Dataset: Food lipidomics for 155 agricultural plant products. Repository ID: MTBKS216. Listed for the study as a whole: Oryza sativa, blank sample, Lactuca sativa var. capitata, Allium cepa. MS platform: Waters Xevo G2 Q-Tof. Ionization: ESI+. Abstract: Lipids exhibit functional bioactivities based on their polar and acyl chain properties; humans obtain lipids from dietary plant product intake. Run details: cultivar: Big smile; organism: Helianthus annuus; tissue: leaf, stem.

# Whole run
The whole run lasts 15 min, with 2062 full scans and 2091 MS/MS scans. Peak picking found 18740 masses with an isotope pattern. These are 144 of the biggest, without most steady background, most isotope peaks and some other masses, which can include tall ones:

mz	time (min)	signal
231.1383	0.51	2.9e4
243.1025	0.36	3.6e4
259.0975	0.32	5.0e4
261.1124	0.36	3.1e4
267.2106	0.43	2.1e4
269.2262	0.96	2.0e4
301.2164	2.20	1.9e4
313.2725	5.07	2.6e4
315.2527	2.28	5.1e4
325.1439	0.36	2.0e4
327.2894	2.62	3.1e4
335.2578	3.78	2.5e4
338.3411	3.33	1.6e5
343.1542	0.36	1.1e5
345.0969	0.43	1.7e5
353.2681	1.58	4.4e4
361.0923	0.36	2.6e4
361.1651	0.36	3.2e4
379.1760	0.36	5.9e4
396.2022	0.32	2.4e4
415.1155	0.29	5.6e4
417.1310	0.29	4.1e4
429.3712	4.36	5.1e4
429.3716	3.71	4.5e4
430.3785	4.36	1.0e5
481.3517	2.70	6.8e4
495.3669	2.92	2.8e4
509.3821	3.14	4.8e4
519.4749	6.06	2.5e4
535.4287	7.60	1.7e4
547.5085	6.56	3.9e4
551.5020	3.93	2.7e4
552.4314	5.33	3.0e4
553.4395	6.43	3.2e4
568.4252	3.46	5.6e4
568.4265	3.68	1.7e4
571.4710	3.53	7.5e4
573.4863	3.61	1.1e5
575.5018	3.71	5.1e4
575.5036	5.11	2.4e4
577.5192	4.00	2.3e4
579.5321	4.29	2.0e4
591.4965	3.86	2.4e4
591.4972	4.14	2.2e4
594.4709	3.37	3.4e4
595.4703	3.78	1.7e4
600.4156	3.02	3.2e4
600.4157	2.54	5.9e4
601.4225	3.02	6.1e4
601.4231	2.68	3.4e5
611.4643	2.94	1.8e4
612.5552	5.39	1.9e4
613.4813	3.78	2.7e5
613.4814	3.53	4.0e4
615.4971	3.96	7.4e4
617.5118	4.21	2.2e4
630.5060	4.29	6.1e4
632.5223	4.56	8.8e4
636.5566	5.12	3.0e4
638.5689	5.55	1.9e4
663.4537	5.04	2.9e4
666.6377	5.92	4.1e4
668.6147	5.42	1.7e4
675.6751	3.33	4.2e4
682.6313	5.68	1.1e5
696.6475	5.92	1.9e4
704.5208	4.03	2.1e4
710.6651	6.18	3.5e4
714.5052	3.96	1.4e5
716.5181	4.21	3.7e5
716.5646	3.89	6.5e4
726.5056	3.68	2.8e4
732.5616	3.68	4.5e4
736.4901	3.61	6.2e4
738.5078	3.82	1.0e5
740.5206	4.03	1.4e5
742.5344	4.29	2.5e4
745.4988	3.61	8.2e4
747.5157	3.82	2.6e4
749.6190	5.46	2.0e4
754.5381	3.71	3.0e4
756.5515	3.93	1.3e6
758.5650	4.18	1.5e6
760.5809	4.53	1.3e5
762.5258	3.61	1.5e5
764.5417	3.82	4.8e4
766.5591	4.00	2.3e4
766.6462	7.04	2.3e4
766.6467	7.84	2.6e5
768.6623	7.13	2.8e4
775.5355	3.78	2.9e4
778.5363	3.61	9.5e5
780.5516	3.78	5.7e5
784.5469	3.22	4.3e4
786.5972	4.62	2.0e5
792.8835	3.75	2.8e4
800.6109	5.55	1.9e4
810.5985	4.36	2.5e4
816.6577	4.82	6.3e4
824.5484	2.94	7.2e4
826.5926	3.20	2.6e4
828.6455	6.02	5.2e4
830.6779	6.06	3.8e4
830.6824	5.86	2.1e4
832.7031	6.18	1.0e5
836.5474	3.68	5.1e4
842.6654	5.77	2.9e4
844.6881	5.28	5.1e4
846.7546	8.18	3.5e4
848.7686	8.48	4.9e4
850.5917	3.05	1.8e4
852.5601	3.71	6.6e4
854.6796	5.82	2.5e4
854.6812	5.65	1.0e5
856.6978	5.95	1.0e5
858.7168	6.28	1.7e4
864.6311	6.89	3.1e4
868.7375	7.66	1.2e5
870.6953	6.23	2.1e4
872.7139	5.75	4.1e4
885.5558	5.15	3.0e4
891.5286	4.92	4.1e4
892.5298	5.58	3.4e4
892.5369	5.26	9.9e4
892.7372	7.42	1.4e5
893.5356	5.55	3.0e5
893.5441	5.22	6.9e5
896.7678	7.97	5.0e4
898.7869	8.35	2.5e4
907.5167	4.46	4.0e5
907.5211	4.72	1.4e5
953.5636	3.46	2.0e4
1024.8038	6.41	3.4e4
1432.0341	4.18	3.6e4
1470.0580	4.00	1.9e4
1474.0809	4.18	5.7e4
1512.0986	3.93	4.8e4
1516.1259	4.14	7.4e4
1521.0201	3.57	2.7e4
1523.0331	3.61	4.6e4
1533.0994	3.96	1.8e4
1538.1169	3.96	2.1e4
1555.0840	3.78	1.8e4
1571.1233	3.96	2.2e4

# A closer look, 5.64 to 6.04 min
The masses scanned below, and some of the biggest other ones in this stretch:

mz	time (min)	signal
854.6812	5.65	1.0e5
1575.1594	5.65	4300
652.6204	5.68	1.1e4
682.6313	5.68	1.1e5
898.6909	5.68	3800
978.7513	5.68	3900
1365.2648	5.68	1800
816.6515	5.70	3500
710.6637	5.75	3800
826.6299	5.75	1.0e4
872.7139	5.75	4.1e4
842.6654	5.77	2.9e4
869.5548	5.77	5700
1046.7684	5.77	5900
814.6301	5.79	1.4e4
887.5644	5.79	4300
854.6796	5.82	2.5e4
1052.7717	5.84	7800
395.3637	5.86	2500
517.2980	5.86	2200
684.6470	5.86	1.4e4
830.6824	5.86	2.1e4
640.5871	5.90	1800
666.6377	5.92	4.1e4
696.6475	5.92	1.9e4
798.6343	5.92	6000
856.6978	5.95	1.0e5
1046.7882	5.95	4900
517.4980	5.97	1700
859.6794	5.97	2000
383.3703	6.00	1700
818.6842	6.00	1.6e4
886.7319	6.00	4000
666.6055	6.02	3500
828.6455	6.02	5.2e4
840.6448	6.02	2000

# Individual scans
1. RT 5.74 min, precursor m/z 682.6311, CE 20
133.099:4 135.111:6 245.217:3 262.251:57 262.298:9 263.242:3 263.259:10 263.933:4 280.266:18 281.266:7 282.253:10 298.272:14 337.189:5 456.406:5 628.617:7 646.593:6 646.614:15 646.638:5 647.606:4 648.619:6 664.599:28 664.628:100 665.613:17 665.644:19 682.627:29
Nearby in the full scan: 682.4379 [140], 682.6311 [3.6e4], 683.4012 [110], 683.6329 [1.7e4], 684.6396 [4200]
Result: The ion is C42H84NO5+. This scan alone may not settle the call. (p = 0.90).
Peaks: 262.251 C18H32N+; 298.272 C18H36NO2+; 456.406 C27H54NO4+; 646.614 C42H80NO3+ (loss of 2 H2O); 664.628 C42H82NO4+ (loss of H2O); 665.613 C42H81O5+ (loss of NH3); 682.627 C42H84NO5+ (precursor)

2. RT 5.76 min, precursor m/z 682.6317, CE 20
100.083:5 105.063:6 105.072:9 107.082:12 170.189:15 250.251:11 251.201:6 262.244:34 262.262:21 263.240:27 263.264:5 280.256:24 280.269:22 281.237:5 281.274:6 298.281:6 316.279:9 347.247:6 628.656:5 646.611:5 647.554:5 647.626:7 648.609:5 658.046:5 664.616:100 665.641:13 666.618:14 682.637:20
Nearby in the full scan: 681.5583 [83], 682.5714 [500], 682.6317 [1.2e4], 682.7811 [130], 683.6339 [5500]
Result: Tentative composition C42H84NO5+.

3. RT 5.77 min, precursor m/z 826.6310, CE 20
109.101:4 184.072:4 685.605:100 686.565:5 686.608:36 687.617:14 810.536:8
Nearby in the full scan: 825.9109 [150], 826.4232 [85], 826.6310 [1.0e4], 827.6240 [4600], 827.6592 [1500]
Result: Ion C47H89NO8P+, likely [M+H]+ of C47H88NO8P; structure open. (p = 0.98). Class: Glycerophospholipids.
Peaks: 184.072 C5H15NO4P+

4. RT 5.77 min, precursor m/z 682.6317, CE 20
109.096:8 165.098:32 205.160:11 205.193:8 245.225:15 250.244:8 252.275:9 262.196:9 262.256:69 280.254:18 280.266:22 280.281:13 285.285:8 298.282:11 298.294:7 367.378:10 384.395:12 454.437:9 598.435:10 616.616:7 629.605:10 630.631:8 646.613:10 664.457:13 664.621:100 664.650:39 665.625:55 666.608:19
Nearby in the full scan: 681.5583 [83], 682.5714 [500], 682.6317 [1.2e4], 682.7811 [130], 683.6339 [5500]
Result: Tentative composition C42H84NO5+. (p = 0.89). Class: Sphingolipids.
Peaks: 205.160 C14H21O+; 205.193 C15H25+; 245.225 C18H29+; 280.266 C18H34NO+; 629.605 C39H81O5+ (loss of C3H3N); 646.613 C42H80NO3+ (loss of 2 H2O); 664.621 C42H82NO4+ (loss of H2O); 666.608 C41H80NO5+ (loss of CH4)

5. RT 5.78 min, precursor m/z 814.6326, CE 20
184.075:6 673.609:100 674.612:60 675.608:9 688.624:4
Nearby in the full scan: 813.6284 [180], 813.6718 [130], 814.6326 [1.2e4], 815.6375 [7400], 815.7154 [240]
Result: The ion is C46H89NO8P+. (p = 0.98). Class: Glycerophospholipids.
Peaks: 673.609 C44H81O4+ (loss of C2H8NO4P); 674.612 C43H80NO4+ (loss of C3H9O4P); 688.624 C44H82NO4+ (loss of C2H7O4P)

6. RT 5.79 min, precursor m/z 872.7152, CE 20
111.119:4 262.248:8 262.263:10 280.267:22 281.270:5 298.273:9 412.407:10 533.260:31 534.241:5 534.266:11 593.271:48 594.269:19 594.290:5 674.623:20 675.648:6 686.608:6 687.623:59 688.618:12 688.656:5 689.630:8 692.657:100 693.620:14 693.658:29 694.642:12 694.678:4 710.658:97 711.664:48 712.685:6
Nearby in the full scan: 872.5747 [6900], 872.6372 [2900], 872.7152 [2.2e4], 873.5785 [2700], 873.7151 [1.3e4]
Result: Ion C50H98NO10+, likely [M+H]+ of C50H97NO10; structure open. (p = 0.89).
Peaks: 298.273 C18H36NO2+; 675.648 C48H83O+; 688.656 C45H86NO3+ (loss of C5H12O7); 689.630 C41H85O7+ (loss of C9H13NO3); 692.657 C44H86NO4+ (loss of C6H12O6); 693.620 C47H81O3+; 712.685 C44H90NO5+ (loss of C6H8O5)

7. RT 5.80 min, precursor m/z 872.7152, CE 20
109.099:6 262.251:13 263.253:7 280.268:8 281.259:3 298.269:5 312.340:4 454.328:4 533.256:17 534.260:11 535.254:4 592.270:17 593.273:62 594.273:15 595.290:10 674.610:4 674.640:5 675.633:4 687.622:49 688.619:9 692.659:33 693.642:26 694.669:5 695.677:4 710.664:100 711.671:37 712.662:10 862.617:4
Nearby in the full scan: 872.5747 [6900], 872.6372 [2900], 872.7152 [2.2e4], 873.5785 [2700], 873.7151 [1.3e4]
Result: Probably HexCer 44:1;O4, C50H97NO10, as [M+H]+. (p = 0.89).
Peaks: 262.251 C18H32N+; 674.640 C44H84NO3+ (loss of C6H14O7); 675.633 C44H83O4+ (loss of C6H15NO6); 692.659 C44H86NO4+ (loss of C6H12O6); 693.642 C44H85O5+ (loss of C6H13NO5); 694.669 C44H88NO4+ (loss of C6H10O6); 710.664 C44H88NO5+ (loss of C6H10O5); 712.662 C47H86NO3+

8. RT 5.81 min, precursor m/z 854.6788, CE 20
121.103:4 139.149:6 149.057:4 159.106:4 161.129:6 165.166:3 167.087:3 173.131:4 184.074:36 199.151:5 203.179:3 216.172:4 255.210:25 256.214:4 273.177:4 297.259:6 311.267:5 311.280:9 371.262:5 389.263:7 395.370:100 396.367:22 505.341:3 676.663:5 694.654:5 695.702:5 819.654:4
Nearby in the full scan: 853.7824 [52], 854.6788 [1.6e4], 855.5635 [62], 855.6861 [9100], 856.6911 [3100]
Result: By mass alone: 139.149 C10H19+. Formula: undetermined. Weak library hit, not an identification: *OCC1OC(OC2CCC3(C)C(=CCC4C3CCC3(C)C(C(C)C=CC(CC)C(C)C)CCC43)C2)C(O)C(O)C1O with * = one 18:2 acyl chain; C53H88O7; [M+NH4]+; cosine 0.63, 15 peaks.

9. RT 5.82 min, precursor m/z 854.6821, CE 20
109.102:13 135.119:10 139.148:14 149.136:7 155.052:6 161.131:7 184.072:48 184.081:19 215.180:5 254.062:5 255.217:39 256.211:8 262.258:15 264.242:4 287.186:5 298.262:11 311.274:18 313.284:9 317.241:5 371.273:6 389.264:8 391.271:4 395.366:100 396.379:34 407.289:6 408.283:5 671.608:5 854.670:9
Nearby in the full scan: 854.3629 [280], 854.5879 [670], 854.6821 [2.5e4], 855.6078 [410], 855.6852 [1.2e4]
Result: By mass alone: 139.148 C10H19+, 109.102 C8H13+. Formula: undetermined. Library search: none.

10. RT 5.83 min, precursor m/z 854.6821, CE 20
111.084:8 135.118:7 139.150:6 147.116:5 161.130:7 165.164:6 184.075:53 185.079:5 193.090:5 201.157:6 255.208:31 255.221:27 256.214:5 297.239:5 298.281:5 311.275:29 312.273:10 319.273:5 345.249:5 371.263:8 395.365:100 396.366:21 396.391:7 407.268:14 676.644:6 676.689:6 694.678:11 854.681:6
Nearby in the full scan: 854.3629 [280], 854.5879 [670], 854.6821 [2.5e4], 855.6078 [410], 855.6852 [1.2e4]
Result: By mass alone: 165.164 C12H21+, 139.150 C10H19+, 135.118 C10H15+. Formula: undetermined. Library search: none.

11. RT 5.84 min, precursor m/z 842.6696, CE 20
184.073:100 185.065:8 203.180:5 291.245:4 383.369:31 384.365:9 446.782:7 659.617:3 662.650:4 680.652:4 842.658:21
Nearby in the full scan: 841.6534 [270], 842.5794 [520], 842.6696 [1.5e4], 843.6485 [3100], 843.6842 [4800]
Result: Tentative composition C48H93NO8P+. (p = 0.64).
Peaks: 184.073 C5H15NO4P+; 203.180 C15H23+; 383.369 C28H47+; 384.365 C27H46N+; 842.658 C48H93NO8P+ (precursor)

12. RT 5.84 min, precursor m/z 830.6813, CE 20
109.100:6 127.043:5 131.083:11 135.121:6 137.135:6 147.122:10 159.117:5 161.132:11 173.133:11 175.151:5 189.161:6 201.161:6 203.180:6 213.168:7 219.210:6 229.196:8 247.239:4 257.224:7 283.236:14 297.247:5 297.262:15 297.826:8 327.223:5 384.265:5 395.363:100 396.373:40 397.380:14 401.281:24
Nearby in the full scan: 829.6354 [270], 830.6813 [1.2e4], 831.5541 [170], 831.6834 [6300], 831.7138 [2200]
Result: Ion C51H92NO7+, likely [M+NH4]+ of C51H88O7; structure open.

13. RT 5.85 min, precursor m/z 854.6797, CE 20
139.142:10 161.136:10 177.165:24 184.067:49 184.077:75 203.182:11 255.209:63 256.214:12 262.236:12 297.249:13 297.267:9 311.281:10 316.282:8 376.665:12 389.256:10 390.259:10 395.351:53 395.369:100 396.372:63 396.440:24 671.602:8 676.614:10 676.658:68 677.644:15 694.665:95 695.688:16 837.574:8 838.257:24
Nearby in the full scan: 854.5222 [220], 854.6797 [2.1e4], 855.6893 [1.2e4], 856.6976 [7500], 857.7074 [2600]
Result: Tentative composition C53H92NO7+. This scan alone may not settle the call. (p = 0.89).
Peaks: 177.165 C13H21+; 184.077 C12H10NO+; 255.209 C19H27+; 262.236 C14H32NO3+; 316.282 C18H38NO3+; 395.351 C25H47O3+; 395.369 C29H47+; 671.602 C44H79O4+ (loss of C9H13NO3); 676.658 C44H86NO3+ (loss of C9H6O4); 677.644 C44H85O4+ (loss of C9H7NO3)

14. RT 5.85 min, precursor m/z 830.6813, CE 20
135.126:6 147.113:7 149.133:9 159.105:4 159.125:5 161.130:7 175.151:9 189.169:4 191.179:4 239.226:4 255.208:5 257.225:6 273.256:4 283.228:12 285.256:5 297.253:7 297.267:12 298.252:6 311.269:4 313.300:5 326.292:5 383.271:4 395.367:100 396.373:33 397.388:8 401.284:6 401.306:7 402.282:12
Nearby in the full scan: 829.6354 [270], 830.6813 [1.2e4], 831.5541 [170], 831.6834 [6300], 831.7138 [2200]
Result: Tentatively 16:0-Glc-Stigmasterol, CCCCCCCCCCCCCCCC(=O)OCC1OC(OC2CCC3(C)C(=CCC4C3CCC3(C)C(C(C)C=CC(CC)C(C)C)CCC43)C2)C(O)C(O)C1O or a related isomer (C51H88O7, [M+NH4]+). (p = 0.65). Class: Steroids and steroid derivatives.
Peaks: 149.133 C11H17+; 257.225 C19H29+; 273.256 C20H33+; 283.228 C17H31O3+; 285.256 C21H33+; 298.252 C21H32N+; 383.271 C29H35+; 395.367 C29H47+; 401.284 C29H37O+; 401.306 C26H41O3+

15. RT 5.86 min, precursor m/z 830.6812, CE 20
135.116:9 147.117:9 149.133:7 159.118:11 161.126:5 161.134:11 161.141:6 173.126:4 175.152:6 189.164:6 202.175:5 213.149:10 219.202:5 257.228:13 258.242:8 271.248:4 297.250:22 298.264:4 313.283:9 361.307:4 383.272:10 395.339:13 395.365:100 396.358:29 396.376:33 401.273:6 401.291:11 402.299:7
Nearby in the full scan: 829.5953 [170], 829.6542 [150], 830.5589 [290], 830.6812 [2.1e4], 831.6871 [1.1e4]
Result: Likely 16:0-Glc-Stigmasterol, CCCCCCCCCCCCCCCC(=O)OCC1OC(OC2CCC3(C)C(=CCC4C3CCC3(C)C(C(C)C=CC(CC)C(C)C)CCC43)C2)C(O)C(O)C1O or a close isomer (C51H88O7, [M+NH4]+). (p = 0.75). Class: Steroids and steroid derivatives.
Structure candidates for C51H88O7 [M+NH4]+, most likely first: 16:0-Glc-Stigmasterol, CCCCCCCCCCCCCCCC(=O)OCC1OC(OC2CCC3(C)C(=CCC4C3CCC3(C)C(C(C)C=CC(CC)C(C)C)CCC43)C2)C(O)C(O)C1O (0.43); C=C(C)C(CC)CCC(C)C1CCC2C3CC=C4CC(OC5OC(COC(=O)CCCCCCCCCCCCCCC)C(O)C(O)C5O)CCC4(C)C3CCC12C (0.09); cholesteryl 6-O-oleoyl-glucoside, CCCCCCCCC=CCCCCCCCC(=O)OCC1OC(OC2CCC3(C)C(=CCC4C3CCC3(C)C(C(C)CCCC(C)C)CCC43)C2)C(O)C(O)C1O (0.04); Isofucosterol 3-O-[6-O-Hexadecanoyl-b-glucopyranoside], CC=C(CCC(C)C1CCC2C3CC=C4CC(OC5OC(COC(=O)CCCCCCCCCCCCCCC)C(O)C(O)C5O)CCC4(C)C3CCC12C)C(C)C (0.03); none of these (0.41)
Peaks: 135.116 C10H15+; 147.117 C11H15+; 149.133 C11H17+; 159.118 C12H15+; 161.134 C12H17+; 189.164 C14H21+; 213.149 C12H21O3+; 257.228 C19H29+; 258.242 C15H32NO2+; 383.272 C29H35+; 395.365 C29H47+; 401.291 C22H41O6+; 402.299 C25H40NO3+

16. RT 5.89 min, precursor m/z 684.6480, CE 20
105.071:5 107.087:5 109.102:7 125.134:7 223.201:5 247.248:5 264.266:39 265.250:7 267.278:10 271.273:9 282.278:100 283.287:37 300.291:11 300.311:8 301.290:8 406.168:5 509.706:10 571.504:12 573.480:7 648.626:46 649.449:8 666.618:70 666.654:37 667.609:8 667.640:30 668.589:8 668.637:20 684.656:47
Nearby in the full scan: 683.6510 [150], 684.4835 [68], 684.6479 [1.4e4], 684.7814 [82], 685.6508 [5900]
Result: Tentatively the lipid Cer 42:0;O4 (C42H85NO5, [M+H]+). (p = 0.58).
Peaks: 109.102 C8H13+; 282.278 C18H36NO+; 300.291 C18H38NO2+; 301.290 C22H37+; 648.626 C42H82NO3+ (loss of 2 H2O); 684.656 C42H86NO5+ (precursor)

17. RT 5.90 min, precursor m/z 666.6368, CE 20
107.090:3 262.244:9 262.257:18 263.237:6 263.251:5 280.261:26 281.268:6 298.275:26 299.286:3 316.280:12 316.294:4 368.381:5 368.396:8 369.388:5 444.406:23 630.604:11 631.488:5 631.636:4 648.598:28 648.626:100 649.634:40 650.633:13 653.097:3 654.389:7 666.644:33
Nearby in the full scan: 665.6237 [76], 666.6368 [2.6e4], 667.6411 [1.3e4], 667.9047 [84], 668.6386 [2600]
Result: Probably Cer 42:1;O3, C42H83NO4, as [M+H]+. This scan alone may not settle the call. (p = 0.88).
Peaks: 263.237 C18H31O+; 298.275 C18H36NO2+; 444.406 C26H54NO4+; 648.626 C42H82NO3+ (loss of H2O); 666.644 C42H84NO4+ (precursor)

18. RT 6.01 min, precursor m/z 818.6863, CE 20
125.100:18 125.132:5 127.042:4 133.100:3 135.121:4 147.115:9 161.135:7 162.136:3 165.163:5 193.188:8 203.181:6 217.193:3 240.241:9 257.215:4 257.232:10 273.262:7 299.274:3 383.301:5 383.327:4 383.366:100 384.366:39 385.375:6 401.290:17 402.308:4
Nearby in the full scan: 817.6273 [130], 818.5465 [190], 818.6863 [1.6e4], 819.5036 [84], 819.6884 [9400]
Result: The ion is C50H92NO7+. (p = 0.98). Class: Steroids and steroid derivatives.
Peaks: 125.132 C9H17+; 165.163 C12H21+; 203.181 C15H23+; 383.366 C28H47+; 384.366 C27H46N+; 401.290 C22H41O6+

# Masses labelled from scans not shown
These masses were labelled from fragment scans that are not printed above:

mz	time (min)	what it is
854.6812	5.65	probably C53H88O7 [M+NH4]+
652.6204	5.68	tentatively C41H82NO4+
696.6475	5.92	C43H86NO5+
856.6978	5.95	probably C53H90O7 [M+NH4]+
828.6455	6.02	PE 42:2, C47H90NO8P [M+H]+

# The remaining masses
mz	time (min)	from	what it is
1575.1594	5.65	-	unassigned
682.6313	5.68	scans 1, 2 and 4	probably C42H84NO5+
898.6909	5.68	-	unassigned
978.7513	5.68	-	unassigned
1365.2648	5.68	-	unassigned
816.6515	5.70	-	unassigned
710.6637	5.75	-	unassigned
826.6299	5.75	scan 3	probably C47H88NO8P [M+H]+
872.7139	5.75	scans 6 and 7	likely HexCer 44:1;O4, C50H97NO10 [M+H]+
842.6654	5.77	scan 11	tentatively C48H93NO8P+
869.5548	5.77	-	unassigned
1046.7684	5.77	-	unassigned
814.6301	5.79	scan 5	C46H89NO8P+
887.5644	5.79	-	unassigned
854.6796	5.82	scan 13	tentatively C53H92NO7+
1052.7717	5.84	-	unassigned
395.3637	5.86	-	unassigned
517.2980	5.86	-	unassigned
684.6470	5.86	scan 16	tentatively Cer 42:0;O4, C42H85NO5 [M+H]+
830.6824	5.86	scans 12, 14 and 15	likely 16:0-Glc-Stigmasterol or an isomer, C51H88O7 [M+NH4]+
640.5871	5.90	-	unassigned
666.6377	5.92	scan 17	likely Cer 42:1;O3, C42H83NO4 [M+H]+
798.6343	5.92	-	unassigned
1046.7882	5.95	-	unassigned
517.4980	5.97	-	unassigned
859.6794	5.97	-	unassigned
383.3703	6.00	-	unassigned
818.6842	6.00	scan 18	C50H92NO7+
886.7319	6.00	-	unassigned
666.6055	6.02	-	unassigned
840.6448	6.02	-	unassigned